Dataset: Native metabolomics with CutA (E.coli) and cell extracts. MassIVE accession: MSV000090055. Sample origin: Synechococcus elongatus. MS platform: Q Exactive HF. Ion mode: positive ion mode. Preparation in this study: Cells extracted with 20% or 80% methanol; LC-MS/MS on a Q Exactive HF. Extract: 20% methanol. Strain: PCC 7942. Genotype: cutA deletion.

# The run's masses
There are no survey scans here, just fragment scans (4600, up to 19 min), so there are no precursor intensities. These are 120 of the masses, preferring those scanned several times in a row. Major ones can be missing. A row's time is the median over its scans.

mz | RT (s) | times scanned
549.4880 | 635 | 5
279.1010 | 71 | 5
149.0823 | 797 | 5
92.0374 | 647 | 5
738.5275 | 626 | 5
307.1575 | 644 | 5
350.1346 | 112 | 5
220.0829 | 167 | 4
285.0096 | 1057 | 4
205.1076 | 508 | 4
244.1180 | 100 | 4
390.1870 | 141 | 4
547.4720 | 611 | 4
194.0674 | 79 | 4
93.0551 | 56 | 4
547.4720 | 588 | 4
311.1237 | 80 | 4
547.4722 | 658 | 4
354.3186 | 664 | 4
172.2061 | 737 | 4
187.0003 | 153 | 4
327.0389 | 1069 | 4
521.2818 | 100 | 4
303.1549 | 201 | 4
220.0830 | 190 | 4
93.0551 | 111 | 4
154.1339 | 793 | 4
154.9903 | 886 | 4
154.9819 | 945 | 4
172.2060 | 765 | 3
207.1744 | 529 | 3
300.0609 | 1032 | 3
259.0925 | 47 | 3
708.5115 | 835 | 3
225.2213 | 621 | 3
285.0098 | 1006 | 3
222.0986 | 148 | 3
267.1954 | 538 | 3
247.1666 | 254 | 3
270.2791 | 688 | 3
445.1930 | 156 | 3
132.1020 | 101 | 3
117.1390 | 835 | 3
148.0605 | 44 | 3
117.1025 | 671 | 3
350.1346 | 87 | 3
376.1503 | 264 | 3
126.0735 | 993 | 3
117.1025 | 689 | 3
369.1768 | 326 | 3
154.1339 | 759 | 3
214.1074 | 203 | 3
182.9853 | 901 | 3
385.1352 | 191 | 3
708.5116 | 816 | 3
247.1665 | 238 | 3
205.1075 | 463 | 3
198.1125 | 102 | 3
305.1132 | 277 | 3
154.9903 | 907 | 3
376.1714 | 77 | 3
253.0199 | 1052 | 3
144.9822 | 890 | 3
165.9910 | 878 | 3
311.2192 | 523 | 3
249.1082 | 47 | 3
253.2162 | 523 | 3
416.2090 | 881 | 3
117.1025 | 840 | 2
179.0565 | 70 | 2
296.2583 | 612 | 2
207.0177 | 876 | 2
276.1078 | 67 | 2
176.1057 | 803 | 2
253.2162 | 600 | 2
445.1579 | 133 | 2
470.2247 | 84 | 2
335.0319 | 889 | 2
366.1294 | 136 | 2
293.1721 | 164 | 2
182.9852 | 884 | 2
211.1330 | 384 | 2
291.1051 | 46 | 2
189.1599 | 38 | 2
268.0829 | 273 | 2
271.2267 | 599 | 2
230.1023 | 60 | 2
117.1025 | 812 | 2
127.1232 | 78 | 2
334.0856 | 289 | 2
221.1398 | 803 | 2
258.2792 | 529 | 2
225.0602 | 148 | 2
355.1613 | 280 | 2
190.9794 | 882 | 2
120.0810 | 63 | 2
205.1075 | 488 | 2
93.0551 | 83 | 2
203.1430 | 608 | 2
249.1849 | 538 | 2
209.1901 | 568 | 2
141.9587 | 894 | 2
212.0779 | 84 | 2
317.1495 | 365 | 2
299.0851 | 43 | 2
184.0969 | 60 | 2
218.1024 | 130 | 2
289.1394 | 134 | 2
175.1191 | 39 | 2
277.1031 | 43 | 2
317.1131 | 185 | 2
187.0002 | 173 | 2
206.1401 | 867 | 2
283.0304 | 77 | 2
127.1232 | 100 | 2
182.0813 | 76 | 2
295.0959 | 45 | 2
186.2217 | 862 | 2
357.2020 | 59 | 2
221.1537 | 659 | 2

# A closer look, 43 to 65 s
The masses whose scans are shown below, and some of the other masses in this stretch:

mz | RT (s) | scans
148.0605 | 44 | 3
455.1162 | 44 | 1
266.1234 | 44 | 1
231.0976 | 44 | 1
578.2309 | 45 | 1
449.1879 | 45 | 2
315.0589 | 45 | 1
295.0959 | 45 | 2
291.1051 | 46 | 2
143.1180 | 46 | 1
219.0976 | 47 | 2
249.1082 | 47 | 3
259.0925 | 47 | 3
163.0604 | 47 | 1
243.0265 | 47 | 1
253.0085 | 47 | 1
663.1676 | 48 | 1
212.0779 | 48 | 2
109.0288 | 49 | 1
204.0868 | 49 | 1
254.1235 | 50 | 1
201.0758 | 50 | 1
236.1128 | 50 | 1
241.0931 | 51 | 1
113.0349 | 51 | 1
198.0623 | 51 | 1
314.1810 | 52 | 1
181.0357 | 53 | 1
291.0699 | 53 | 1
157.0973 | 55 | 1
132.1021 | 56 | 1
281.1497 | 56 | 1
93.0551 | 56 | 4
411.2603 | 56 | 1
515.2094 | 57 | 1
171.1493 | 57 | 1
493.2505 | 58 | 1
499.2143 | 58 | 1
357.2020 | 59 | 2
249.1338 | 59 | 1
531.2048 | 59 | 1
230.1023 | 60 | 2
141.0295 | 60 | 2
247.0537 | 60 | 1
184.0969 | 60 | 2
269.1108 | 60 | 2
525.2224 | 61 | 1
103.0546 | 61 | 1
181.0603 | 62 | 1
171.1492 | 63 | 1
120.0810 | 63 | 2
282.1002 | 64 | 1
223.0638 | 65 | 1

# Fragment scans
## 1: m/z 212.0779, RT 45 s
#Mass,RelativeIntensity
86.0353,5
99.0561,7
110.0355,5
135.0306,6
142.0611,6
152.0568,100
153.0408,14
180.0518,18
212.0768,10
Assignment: C7H10N5O3+; most likely C7H9N5O3 as [M+H]+. No structure assigned. (p = 0.96).
Fragment ions: 99.0561: C4H7N2O+ | 110.0355: C4H4N3O+ | 135.0306: C5H3N4O+ (C2H7NO2 lost) | 142.0611: C5H8N3O2+ (C2H2N2O lost) | 152.0568: C5H6N5O+ (C2H4O2 lost) | 153.0408: C5H5N4O2+ (C2H5NO lost) | 180.0518: C6H6N5O2+ (CH4O lost) | 212.0768: precursor

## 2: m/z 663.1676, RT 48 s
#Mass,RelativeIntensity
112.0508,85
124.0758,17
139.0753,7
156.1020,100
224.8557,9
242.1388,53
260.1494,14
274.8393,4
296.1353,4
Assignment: By mass alone: 156.1020 C8H14NO2+, 124.0758 C7H10NO+, 112.0508 C4H6N3O+. No formula scored well. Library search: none.

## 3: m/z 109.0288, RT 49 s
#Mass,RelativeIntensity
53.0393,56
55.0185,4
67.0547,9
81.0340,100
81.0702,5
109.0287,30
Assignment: Composition C6H5O2+; not identified further. May be an in-source fragment. (p = 1.00).
Fragment ions: 53.0393: C4H5+ (C2O2 lost) | 55.0185: C3H3O+ (C3H2O lost) | 81.0340: C5H5O+ (CO lost) | 109.0287: precursor

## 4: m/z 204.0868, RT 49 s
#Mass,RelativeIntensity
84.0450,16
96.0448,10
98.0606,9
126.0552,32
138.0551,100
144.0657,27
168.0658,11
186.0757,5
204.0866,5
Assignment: Composition C8H14NO5+; not identified further. (p = 1.00). Likely class: Organooxygen compounds. May be an in-source fragment.
Fragment ions: 84.0450: C4H6NO+ | 96.0448: C5H6NO+ | 98.0606: C5H8NO+ | 126.0552: C6H8NO2+ (C2H6O3 lost) | 138.0551: C7H8NO2+ | 144.0657: C6H10NO3+ (C2H4O2 lost) | 168.0658: C8H10NO3+ (2 H2O lost) | 186.0757: C8H12NO4+ (H2O lost) | 204.0866: precursor

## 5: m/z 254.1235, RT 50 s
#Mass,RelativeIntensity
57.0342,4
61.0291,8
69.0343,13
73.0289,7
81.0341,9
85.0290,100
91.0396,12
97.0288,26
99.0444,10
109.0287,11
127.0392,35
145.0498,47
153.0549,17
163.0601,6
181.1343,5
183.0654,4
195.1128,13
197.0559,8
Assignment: C9H20NO7+; most likely C9H16O7 as [M+NH4]+. No structure assigned. (p = 0.96). Likely class: Organooxygen compounds.
Structure candidates for C9H16O7 [M+NH4]+, most likely first: 2-(hydroxymethyl)-6-(oxiran-2-ylmethoxy)oxane-3,4,5-triol, OCC1OC(OCC2CO2)C(O)C(O)C1O 0.08 | CC(=O)COC1OC(CO)C(O)C(O)C1O 0.06 | OCC1OC(OC2COC2)C(O)C(O)C1O (in silico) 0.04 | none of these 0.82
Fragment ions: 57.0342: C3H5O+ | 61.0291: C2H5O2+ | 69.0343: C4H5O+ | 73.0289: C3H5O2+ | 81.0341: C5H5O+ | 85.0290: C4H5O2+ | 91.0396: C3H7O3+ | 97.0288: C5H5O2+ | 99.0444: C5H7O2+ | 109.0287: C6H5O2+ | 127.0392: C6H7O3+ | 145.0498: C6H9O4+ | 153.0549: C8H9O3+ | 163.0601: C6H11O5+ (C3H9NO2 lost) | 183.0654: C9H11O4+

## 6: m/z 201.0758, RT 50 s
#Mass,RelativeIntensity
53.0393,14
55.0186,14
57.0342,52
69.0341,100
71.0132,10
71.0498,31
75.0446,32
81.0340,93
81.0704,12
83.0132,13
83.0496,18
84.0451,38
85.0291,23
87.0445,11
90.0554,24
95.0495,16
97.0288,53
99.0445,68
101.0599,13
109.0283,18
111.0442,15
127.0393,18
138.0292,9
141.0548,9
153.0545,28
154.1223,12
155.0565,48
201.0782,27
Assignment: Composition C9H13O5+; not identified further. (p = 0.98).
Fragment ions: 53.0393: C4H5+ | 55.0186: C3H3O+ | 57.0342: C3H5O+ | 69.0341: C4H5O+ | 71.0132: C3H3O2+ | 71.0498: C4H7O+ | 75.0446: C3H7O2+ | 81.0340: C5H5O+ | 81.0704: C6H9+ | 83.0132: C4H3O2+ | 83.0496: C5H7O+ | 85.0291: C4H5O2+ | 87.0445: C4H7O2+ | 95.0495: C6H7O+ | 97.0288: C5H5O2+ | 99.0445: C5H7O2+ | 101.0599: C5H9O2+ | 109.0283: C6H5O2+ (C3H8O3 lost) | 111.0442: C6H7O2+ (C3H6O3 lost) | 127.0393: C6H7O3+ (C3H6O2 lost) | 141.0548: C7H9O3+ (C2H4O2 lost) | 153.0545: C8H9O3+ (CH4O2 lost) | 201.0782: precursor

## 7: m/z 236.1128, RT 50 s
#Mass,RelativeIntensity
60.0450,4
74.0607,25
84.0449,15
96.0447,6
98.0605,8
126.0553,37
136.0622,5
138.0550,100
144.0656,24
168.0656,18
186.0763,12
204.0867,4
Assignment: [M+H]+ of C9H17NO6; probably Methyl 2-acetamido-2-deoxy-glucopyranoside, COC1OC(CO)C(O)C(O)C1NC(C)=O or a near isomer. (p = 0.75). Likely class: Organooxygen compounds.
Fragment ions: 60.0450: C2H6NO+ | 74.0607: C3H8NO+ | 84.0449: C4H6NO+ | 96.0447: C5H6NO+ | 98.0605: C5H8NO+ | 126.0553: C6H8NO2+ | 138.0550: C7H8NO2+ | 144.0656: C6H10NO3+ (C3H8O3 lost) | 168.0656: C8H10NO3+ | 186.0763: C8H12NO4+ | 204.0867: C8H14NO5+ (CH4O lost)

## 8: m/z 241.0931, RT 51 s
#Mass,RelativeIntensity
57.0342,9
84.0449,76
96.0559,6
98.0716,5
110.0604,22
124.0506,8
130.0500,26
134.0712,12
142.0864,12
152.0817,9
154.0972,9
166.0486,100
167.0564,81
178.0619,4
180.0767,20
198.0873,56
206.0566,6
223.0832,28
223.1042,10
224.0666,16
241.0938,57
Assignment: C9H13N4O4+; most likely C9H12N4O4 as [M+H]+. No structure assigned. (p = 0.94).
Structure candidates for C9H12N4O4 [M+H]+, most likely first: CC(O)C(O)C1=Nc2c(O)nc(O)nc2NC1 (in silico) 0.10 | Cn1c(=O)[nH]c(=O)c2c1ncn2CC(O)CO 0.08 | none of these 0.82
Fragment ions: 57.0342: C3H5O+ | 84.0449: C4H6NO+ | 96.0559: C4H6N3+ | 98.0716: C4H8N3+ | 110.0604: C6H8NO+ | 124.0506: C5H6N3O+ | 130.0500: C5H8NO3+ | 134.0712: C7H8N3+ | 142.0864: C7H12NO2+ (C2HN3O2 lost) | 152.0817: C7H10N3O+ (C2H3NO3 lost) | 154.0972: C7H12N3O+ (C2HNO3 lost) | 166.0486: C6H6N4O2+• | 167.0564: C6H7N4O2+ (C3H6O2 lost) | 178.0619: C8H8N3O2+ (CH5NO2 lost) | 180.0767: C8H10N3O2+ (CH3NO2 lost) | 198.0873: C8H12N3O3+ (HNCO lost) | 206.0566: C9H8N3O3+ (H2O + NH3 lost) | 223.0832: C9H11N4O3+ (H2O lost) | 224.0666: C9H10N3O4+ (NH3 lost) | 241.0938: precursor

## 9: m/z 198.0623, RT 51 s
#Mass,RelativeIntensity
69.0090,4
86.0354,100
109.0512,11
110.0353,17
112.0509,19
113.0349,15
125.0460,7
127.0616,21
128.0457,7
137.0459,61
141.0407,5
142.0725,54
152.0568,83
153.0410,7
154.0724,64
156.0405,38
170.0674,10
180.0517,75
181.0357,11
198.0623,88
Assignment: C6H8N5O3+; most likely C6H7N5O3 as [M+H]+. No structure assigned. (p = 0.82).
Structure candidates for C6H7N5O3 [M+H]+, most likely first: CN1C(=O)NC2=NNC=NC2(O)C1=O 0.10 | Nc1nc(=O)c2c([nH]1)NC(O)C(=O)N2 (in silico) 0.07 | NC1=NC2=NCC(=O)NC2(O)C(=O)N1 (in silico) 0.05 | none of these 0.78
Fragment ions: 69.0090: C2HN2O+ | 109.0512: C4H5N4+ (C2H3NO3 lost) | 110.0353: C4H4N3O+ (C2H4N2O2 lost) | 112.0509: C4H6N3O+ (C2H2N2O2 lost) | 113.0349: C4H5N2O2+ (C2H3N3O lost) | 125.0460: C4H5N4O+ (C2H3NO2 lost) | 127.0616: C4H7N4O+ (C2HNO2 lost) | 128.0457: C4H6N3O2+ (C2H2N2O lost) | 137.0459: C5H5N4O+ (CH3NO2 lost) | 141.0407: C4H5N4O2+ (C2H3NO lost) | 152.0568: C5H6N5O+ (CH2O2 lost) | 153.0410: C5H5N4O2+ (CH3NO lost) | 154.0724: C5H8N5O+ (CO2 lost) | 156.0405: C5H6N3O3+ (CH2N2 lost) | 170.0674: C5H8N5O2+ (CO lost) | 180.0517: C6H6N5O2+ (H2O lost) | 181.0357: C6H5N4O3+ (NH3 lost) | 198.0623: precursor

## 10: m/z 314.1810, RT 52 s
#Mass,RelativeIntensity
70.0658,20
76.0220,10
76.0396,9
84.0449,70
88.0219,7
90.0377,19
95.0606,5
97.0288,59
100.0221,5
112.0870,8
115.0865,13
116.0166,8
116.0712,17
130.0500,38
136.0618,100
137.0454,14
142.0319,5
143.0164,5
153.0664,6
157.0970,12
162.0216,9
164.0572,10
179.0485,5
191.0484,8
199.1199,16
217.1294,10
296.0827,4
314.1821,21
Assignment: By mass alone: 157.0970 C7H13N2O2+, 153.0664 C7H9N2O2+, 136.0618 C5H6N5+, 116.0712 C5H10NO2+, 115.0865 C5H11N2O+, 112.0870 C5H10N3+, 97.0288 C5H5O2+, 84.0449 C4H6NO+, 76.0396 C2H6NO2+. No formula scored well. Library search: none.

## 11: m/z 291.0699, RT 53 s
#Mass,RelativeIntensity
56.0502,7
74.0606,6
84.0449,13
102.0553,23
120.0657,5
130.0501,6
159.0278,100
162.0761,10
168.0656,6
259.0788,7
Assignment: Losses from the precursor: C5H8O4 to 159.0278. By mass alone: 168.0656 C8H10NO3+, 130.0501 C5H8NO3+, 120.0657 C4H10NO3+, 102.0553 C4H8NO2+, 84.0449 C4H6NO+. Ranked ion formulas (unconfirmed): C10H12N4NaO5+, score 0.10. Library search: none.

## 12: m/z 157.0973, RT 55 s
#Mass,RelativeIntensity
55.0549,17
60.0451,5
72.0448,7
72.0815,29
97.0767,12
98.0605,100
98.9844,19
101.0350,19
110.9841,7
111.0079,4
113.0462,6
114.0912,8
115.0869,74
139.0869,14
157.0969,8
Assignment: C7H13N2O2+; most likely C7H12N2O2 as [M+H]+. No structure assigned. (p = 0.77).
Fragment ions: 55.0549: C4H7+ | 60.0451: C2H6NO+ (C5H7NO lost) | 72.0448: C3H6NO+ (C4H7NO lost) | 72.0815: C4H10N+ (C3H3NO2 lost) | 97.0767: C5H9N2+ (C2H4O2 lost) | 98.0605: C5H8NO+ (C2H5NO lost) | 101.0350: C3H5N2O2+ (C4H8 lost) | 114.0912: C6H12NO+ (HNCO lost) | 115.0869: C5H11N2O+ (C2H2O lost) | 139.0869: C7H11N2O+ (H2O lost) | 157.0969: precursor

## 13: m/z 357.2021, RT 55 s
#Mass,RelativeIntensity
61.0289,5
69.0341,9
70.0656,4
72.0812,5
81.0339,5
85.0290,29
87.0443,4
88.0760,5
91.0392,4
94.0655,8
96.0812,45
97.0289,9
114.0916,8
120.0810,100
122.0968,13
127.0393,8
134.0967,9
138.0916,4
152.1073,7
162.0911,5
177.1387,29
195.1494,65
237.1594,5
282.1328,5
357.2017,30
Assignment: Ion formula probably C17H29N2O6+. (p = 0.70).
Fragment ions: 61.0289: C2H5O2+ | 69.0341: C4H5O+ | 70.0656: C4H8N+ | 72.0812: C4H10N+ | 81.0339: C5H5O+ | 85.0290: C4H5O2+ | 87.0443: C4H7O2+ | 88.0760: C4H10NO+ | 91.0392: C3H7O3+ | 94.0655: C6H8N+ | 96.0812: C6H10N+ | 97.0289: C5H5O2+ | 114.0916: C6H12NO+ | 120.0810: C8H10N+ | 122.0968: C8H12N+ | 127.0393: C6H7O3+ | 134.0967: C9H12N+ | 138.0916: C8H12NO+ | 152.1073: C9H14NO+ | 162.0911: C10H12NO+ | 177.1387: C11H17N2+ | 195.1494: C11H19N2O+ | 237.1594: C13H21N2O2+ | 357.2017: precursor

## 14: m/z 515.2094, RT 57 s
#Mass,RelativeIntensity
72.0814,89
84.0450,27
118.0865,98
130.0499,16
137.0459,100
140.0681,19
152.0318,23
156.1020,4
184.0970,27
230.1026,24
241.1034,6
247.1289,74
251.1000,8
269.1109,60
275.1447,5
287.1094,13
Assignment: By mass alone: 137.0459 C5H5N4O+, 130.0499 C5H8NO3+, 118.0865 C5H12NO2+, 84.0450 C4H6NO+. No formula scored well. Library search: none.

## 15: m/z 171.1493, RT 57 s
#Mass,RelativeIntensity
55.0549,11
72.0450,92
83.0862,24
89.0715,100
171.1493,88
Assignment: C9H19N2O+; most likely C9H18N2O as [M+H]+. No structure assigned. (p = 0.91).
Structure candidates for C9H18N2O [M+H]+, most likely first: 3-Cyclohexyl-1,1-dimethylurea, CN(C)C(=O)NC1CCCCC1 0.28 | none of these 0.72
Fragment ions: 55.0549: C4H7+ | 72.0450: C3H6NO+ (C6H13N lost) | 83.0862: C6H11+ (C3H8N2O lost) | 89.0715: C3H9N2O+ (C6H10 lost) | 171.1493: precursor

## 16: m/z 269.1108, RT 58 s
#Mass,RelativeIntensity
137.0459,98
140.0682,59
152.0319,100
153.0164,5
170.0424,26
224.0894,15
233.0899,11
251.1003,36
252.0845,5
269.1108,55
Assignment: C10H18N2NaO5+; most likely C10H18N2O5 as [M+Na]+. No structure assigned. (p = 0.96). Likely class: Carboxylic acids and derivatives.
Structure candidates for C10H18N2O5 [M+Na]+, most likely first: gamma-glutamylvaline, CC(C)C(NC(=O)CCC(N)C(=O)O)C(=O)O 0.09 | CC(C)C(N)C(=O)OC(=O)CCC(N)C(=O)O 0.07 | none of these 0.84
Fragment ions: 140.0682: C5H11NNaO2+ | 152.0319: C5H7NNaO3+ | 153.0164: C5H6NaO4+ | 170.0424: C5H9NNaO4+ (C5H9NO lost) | 224.0894: C9H15NNaO4+ (CH3NO lost) | 251.1003: C10H16N2NaO4+ (H2O lost) | 252.0845: C10H15NNaO5+ (NH3 lost) | 269.1108: precursor

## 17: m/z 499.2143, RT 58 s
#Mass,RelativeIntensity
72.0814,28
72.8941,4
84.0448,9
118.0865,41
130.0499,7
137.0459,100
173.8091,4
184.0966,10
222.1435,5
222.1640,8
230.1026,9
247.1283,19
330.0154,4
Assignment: By mass alone: 137.0459 C5H5N4O+, 130.0499 C5H8NO3+, 118.0865 C5H12NO2+, 84.0448 C4H6NO+. No formula scored well. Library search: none.

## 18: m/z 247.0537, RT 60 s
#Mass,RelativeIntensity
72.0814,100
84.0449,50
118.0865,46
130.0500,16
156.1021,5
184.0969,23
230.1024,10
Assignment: No formula scored well. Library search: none.

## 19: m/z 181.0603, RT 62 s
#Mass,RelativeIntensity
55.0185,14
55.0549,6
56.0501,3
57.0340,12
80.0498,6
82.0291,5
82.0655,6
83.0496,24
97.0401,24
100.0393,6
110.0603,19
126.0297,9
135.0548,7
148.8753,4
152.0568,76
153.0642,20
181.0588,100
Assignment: By mass alone: 110.0603 C6H8NO+, 100.0393 C4H6NO2+, 97.0401 C4H5N2O+, 83.0496 C5H7O+, 82.0655 C5H8N+, 82.0291 C4H4NO+, 80.0498 C5H6N+, 57.0340 C3H5O+. No formula scored well. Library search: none.

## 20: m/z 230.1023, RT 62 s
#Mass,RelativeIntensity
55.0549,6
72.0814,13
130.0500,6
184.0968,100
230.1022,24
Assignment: Composition C10H16NO5+; not identified further. (p = 1.00). Likely class: Carboxylic acids and derivatives.
Fragment ions: 55.0549: C4H7+ | 72.0814: C4H10N+ | 130.0500: C5H8NO3+ | 184.0968: C9H14NO3+ (CH2O2 lost) | 230.1022: precursor

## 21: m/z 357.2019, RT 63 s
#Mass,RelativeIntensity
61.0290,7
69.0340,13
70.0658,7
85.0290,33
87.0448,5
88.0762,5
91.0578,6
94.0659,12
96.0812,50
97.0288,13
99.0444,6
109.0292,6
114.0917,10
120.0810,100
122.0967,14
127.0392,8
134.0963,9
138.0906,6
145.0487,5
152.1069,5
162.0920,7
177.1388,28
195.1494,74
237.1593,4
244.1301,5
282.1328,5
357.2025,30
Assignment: Ion formula probably C17H29N2O6+. (p = 0.70).
Fragment ions: 61.0290: C2H5O2+ | 69.0340: C4H5O+ | 70.0658: C4H8N+ | 85.0290: C4H5O2+ | 87.0448: C4H7O2+ | 88.0762: C4H10NO+ | 94.0659: C6H8N+ | 96.0812: C6H10N+ | 97.0288: C5H5O2+ | 99.0444: C5H7O2+ | 109.0292: C6H5O2+ | 114.0917: C6H12NO+ | 120.0810: C8H10N+ | 122.0967: C8H12N+ | 127.0392: C6H7O3+ | 134.0963: C9H12N+ | 138.0906: C8H12NO+ | 152.1069: C9H14NO+ | 162.0920: C10H12NO+ | 177.1388: C11H17N2+ | 195.1494: C11H19N2O+ | 237.1593: C13H21N2O2+ | 357.2025: precursor

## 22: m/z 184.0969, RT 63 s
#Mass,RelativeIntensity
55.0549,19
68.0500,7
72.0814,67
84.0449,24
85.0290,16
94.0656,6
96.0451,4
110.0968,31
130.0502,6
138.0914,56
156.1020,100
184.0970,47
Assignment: Composition C9H14NO3+; not identified further. (p = 1.00). Likely class: Carboxylic acids and derivatives. May be an in-source fragment.
Fragment ions: 55.0549: C4H7+ | 68.0500: C4H6N+ | 72.0814: C4H10N+ | 84.0449: C4H6NO+ | 85.0290: C4H5O2+ (C5H9NO lost) | 94.0656: C6H8N+ (C3H6O3 lost) | 96.0451: C5H6NO+ (C4H8O2 lost) | 110.0968: C7H12N+ (C2H2O3 lost) | 130.0502: C5H8NO3+ (C4H6 lost) | 138.0914: C8H12NO+ (CH2O2 lost) | 156.1020: C8H14NO2+ (CO lost) | 184.0970: precursor

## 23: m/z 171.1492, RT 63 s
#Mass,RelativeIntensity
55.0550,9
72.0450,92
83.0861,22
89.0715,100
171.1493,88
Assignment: C9H19N2O+; most likely C9H18N2O as [M+H]+. No structure assigned. (p = 0.91).
Structure candidates for C9H18N2O [M+H]+, most likely first: 3-Cyclohexyl-1,1-dimethylurea, CN(C)C(=O)NC1CCCCC1 0.28 | none of these 0.72
Fragment ions: 55.0550: C4H7+ | 72.0450: C3H6NO+ (C6H13N lost) | 83.0861: C6H11+ (C3H8N2O lost) | 89.0715: C3H9N2O+ (C6H10 lost) | 171.1493: precursor

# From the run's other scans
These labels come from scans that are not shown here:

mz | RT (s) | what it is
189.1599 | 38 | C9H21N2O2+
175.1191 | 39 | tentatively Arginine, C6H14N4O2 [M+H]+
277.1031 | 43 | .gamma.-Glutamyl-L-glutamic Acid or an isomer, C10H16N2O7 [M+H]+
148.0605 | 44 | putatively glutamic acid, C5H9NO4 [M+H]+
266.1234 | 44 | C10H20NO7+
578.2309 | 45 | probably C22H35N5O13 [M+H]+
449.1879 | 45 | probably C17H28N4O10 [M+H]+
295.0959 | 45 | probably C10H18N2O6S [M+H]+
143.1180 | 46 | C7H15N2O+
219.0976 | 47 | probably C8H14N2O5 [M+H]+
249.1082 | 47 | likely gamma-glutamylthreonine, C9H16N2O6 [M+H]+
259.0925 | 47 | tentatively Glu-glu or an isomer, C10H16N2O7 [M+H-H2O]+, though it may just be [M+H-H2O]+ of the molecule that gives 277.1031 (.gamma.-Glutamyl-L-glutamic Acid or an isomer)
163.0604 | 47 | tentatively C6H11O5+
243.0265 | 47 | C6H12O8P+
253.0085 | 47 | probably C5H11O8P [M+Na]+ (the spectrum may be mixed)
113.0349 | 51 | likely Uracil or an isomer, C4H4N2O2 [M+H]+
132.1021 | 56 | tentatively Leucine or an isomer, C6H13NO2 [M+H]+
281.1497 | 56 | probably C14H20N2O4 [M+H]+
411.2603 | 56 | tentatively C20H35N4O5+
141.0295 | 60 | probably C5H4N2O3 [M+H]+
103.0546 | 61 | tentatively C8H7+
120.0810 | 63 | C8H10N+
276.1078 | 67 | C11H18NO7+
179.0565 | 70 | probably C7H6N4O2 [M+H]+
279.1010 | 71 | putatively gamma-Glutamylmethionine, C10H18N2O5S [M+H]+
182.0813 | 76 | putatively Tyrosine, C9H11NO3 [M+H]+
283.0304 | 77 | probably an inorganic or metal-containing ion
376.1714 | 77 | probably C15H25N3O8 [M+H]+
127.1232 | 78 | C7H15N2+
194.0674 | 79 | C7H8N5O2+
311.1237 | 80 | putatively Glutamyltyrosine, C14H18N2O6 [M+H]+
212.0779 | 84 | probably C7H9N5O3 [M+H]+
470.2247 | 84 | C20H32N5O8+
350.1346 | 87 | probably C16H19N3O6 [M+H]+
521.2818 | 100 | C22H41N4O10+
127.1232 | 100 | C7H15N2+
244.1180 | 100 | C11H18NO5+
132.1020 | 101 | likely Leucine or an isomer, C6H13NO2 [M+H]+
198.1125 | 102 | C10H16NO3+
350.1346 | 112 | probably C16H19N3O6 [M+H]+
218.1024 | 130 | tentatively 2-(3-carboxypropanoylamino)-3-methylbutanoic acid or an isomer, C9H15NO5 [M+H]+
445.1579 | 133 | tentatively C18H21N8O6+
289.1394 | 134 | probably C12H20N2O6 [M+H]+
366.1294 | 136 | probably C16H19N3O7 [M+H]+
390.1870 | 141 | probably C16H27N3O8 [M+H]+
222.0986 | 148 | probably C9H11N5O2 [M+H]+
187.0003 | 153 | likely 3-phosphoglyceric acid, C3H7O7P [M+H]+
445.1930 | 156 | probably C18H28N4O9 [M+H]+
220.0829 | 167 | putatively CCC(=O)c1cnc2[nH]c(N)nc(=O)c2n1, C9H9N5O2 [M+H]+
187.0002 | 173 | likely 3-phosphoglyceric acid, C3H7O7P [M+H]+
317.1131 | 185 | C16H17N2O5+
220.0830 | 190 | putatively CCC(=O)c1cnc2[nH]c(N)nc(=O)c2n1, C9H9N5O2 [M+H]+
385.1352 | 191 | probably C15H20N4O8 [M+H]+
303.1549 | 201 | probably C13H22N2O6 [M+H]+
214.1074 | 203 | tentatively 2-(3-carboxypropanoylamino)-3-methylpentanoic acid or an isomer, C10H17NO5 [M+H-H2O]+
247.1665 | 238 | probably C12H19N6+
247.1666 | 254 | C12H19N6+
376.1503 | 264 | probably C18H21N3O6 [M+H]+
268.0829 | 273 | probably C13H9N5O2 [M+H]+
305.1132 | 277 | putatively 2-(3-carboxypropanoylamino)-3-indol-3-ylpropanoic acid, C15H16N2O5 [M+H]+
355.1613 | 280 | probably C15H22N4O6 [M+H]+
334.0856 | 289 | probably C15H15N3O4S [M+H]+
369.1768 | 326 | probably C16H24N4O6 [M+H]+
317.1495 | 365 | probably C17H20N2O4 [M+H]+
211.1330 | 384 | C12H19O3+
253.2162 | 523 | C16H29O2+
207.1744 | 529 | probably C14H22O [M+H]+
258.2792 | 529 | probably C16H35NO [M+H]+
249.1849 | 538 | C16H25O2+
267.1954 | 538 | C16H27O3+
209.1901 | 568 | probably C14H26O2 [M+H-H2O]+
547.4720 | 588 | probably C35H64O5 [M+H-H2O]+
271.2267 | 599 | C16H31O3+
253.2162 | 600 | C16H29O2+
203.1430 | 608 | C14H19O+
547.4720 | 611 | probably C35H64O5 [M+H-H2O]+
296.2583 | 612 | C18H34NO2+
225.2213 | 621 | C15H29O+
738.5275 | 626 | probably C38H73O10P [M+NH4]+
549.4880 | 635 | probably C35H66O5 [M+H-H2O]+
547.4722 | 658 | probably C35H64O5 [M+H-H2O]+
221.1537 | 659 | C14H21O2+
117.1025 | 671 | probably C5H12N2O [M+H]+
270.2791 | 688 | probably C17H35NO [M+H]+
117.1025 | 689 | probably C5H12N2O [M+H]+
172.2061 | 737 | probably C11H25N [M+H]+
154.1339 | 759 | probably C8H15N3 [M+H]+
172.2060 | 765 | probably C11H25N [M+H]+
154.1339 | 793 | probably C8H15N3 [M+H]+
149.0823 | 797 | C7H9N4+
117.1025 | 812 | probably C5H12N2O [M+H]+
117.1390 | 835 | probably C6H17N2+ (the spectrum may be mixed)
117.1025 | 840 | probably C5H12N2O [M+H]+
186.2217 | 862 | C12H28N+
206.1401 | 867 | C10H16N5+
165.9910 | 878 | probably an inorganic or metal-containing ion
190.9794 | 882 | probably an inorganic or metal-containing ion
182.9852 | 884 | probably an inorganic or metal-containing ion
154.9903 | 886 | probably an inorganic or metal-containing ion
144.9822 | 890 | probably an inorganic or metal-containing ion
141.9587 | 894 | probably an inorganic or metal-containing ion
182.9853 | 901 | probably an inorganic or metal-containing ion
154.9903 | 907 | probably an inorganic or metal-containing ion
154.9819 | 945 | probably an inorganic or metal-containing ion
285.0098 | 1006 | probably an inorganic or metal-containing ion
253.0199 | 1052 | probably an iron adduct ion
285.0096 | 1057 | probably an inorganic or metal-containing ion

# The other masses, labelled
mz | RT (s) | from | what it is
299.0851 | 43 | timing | probably [M+Na]+ of the molecule that gives 277.1031 (.gamma.-Glutamyl-L-glutamic Acid or an isomer)
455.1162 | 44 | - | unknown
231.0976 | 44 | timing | probably [M+H-H2O]+ of the molecule that gives 249.1082 (likely gamma-glutamylthreonine)
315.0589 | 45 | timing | probably [M+K]+ of the molecule that gives 277.1031 (.gamma.-Glutamyl-L-glutamic Acid or an isomer)
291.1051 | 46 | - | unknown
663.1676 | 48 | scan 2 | unknown
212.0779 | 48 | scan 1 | probably C7H9N5O3 [M+H]+
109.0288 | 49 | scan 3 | C6H5O2+
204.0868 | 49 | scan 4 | C8H14NO5+
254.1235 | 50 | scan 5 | probably C9H16O7 [M+NH4]+
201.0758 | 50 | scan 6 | C9H13O5+
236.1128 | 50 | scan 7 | likely Methyl 2-acetamido-2-deoxy-glucopyranoside or an isomer, C9H17NO6 [M+H]+
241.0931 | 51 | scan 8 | probably C9H12N4O4 [M+H]+
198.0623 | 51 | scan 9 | probably C6H7N5O3 [M+H]+
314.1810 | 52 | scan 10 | unknown
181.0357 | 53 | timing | probably [M+H-NH3]+ of the molecule that gives 198.0623 (C6H7N5O3)
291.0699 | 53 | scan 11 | unknown
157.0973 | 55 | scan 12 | probably C7H12N2O2 [M+H]+
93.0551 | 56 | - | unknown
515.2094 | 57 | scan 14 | unknown
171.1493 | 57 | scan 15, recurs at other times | probably C9H18N2O [M+H]+ (perhaps background, or a peak's tail)
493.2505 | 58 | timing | probably [2M+H]+ of the molecule that gives 269.1108 (C10H18N2O5)
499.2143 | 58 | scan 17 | unknown
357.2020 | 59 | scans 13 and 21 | tentatively C17H29N2O6+
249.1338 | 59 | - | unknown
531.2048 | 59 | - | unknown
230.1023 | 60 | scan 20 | C10H16NO5+
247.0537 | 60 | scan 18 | unknown
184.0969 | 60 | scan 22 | C9H14NO3+
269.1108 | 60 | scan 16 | probably C10H18N2O5 [M+Na]+
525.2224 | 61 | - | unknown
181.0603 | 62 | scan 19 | unknown
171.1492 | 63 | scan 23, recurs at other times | probably C9H18N2O [M+H]+ (perhaps background, or a peak's tail)
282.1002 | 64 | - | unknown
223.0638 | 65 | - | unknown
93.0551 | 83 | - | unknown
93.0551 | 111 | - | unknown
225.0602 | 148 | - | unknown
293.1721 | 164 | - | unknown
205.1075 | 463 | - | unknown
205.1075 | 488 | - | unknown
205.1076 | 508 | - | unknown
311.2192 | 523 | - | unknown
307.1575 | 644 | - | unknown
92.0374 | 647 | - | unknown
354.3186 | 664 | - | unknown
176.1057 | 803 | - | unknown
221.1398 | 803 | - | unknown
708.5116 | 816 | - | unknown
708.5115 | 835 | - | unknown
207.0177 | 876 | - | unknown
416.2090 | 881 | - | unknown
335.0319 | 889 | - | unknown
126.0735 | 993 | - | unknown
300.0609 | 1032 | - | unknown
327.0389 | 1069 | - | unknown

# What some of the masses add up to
- At 43 s, 3 masses probably come from one molecule, .gamma.-Glutamyl-L-glutamic Acid or an isomer (C10H16N2O7): 277.1031 [M+H]+, 299.0851 [M+Na]+ and 315.0589 [M+K]+.
- At 47 s, 2 masses probably come from one molecule, likely gamma-glutamylthreonine (C9H16N2O6): 249.1082 [M+H]+ and 231.0976 [M+H-H2O]+.
- At 51 s, 2 masses probably come from one molecule, C6H7N5O3: 198.0623 [M+H]+ and 181.0357 [M+H-NH3]+.
- At 60 s, 2 masses probably come from one molecule, C10H18N2O5: 269.1108 [M+Na]+ and 493.2505 [2M+H]+.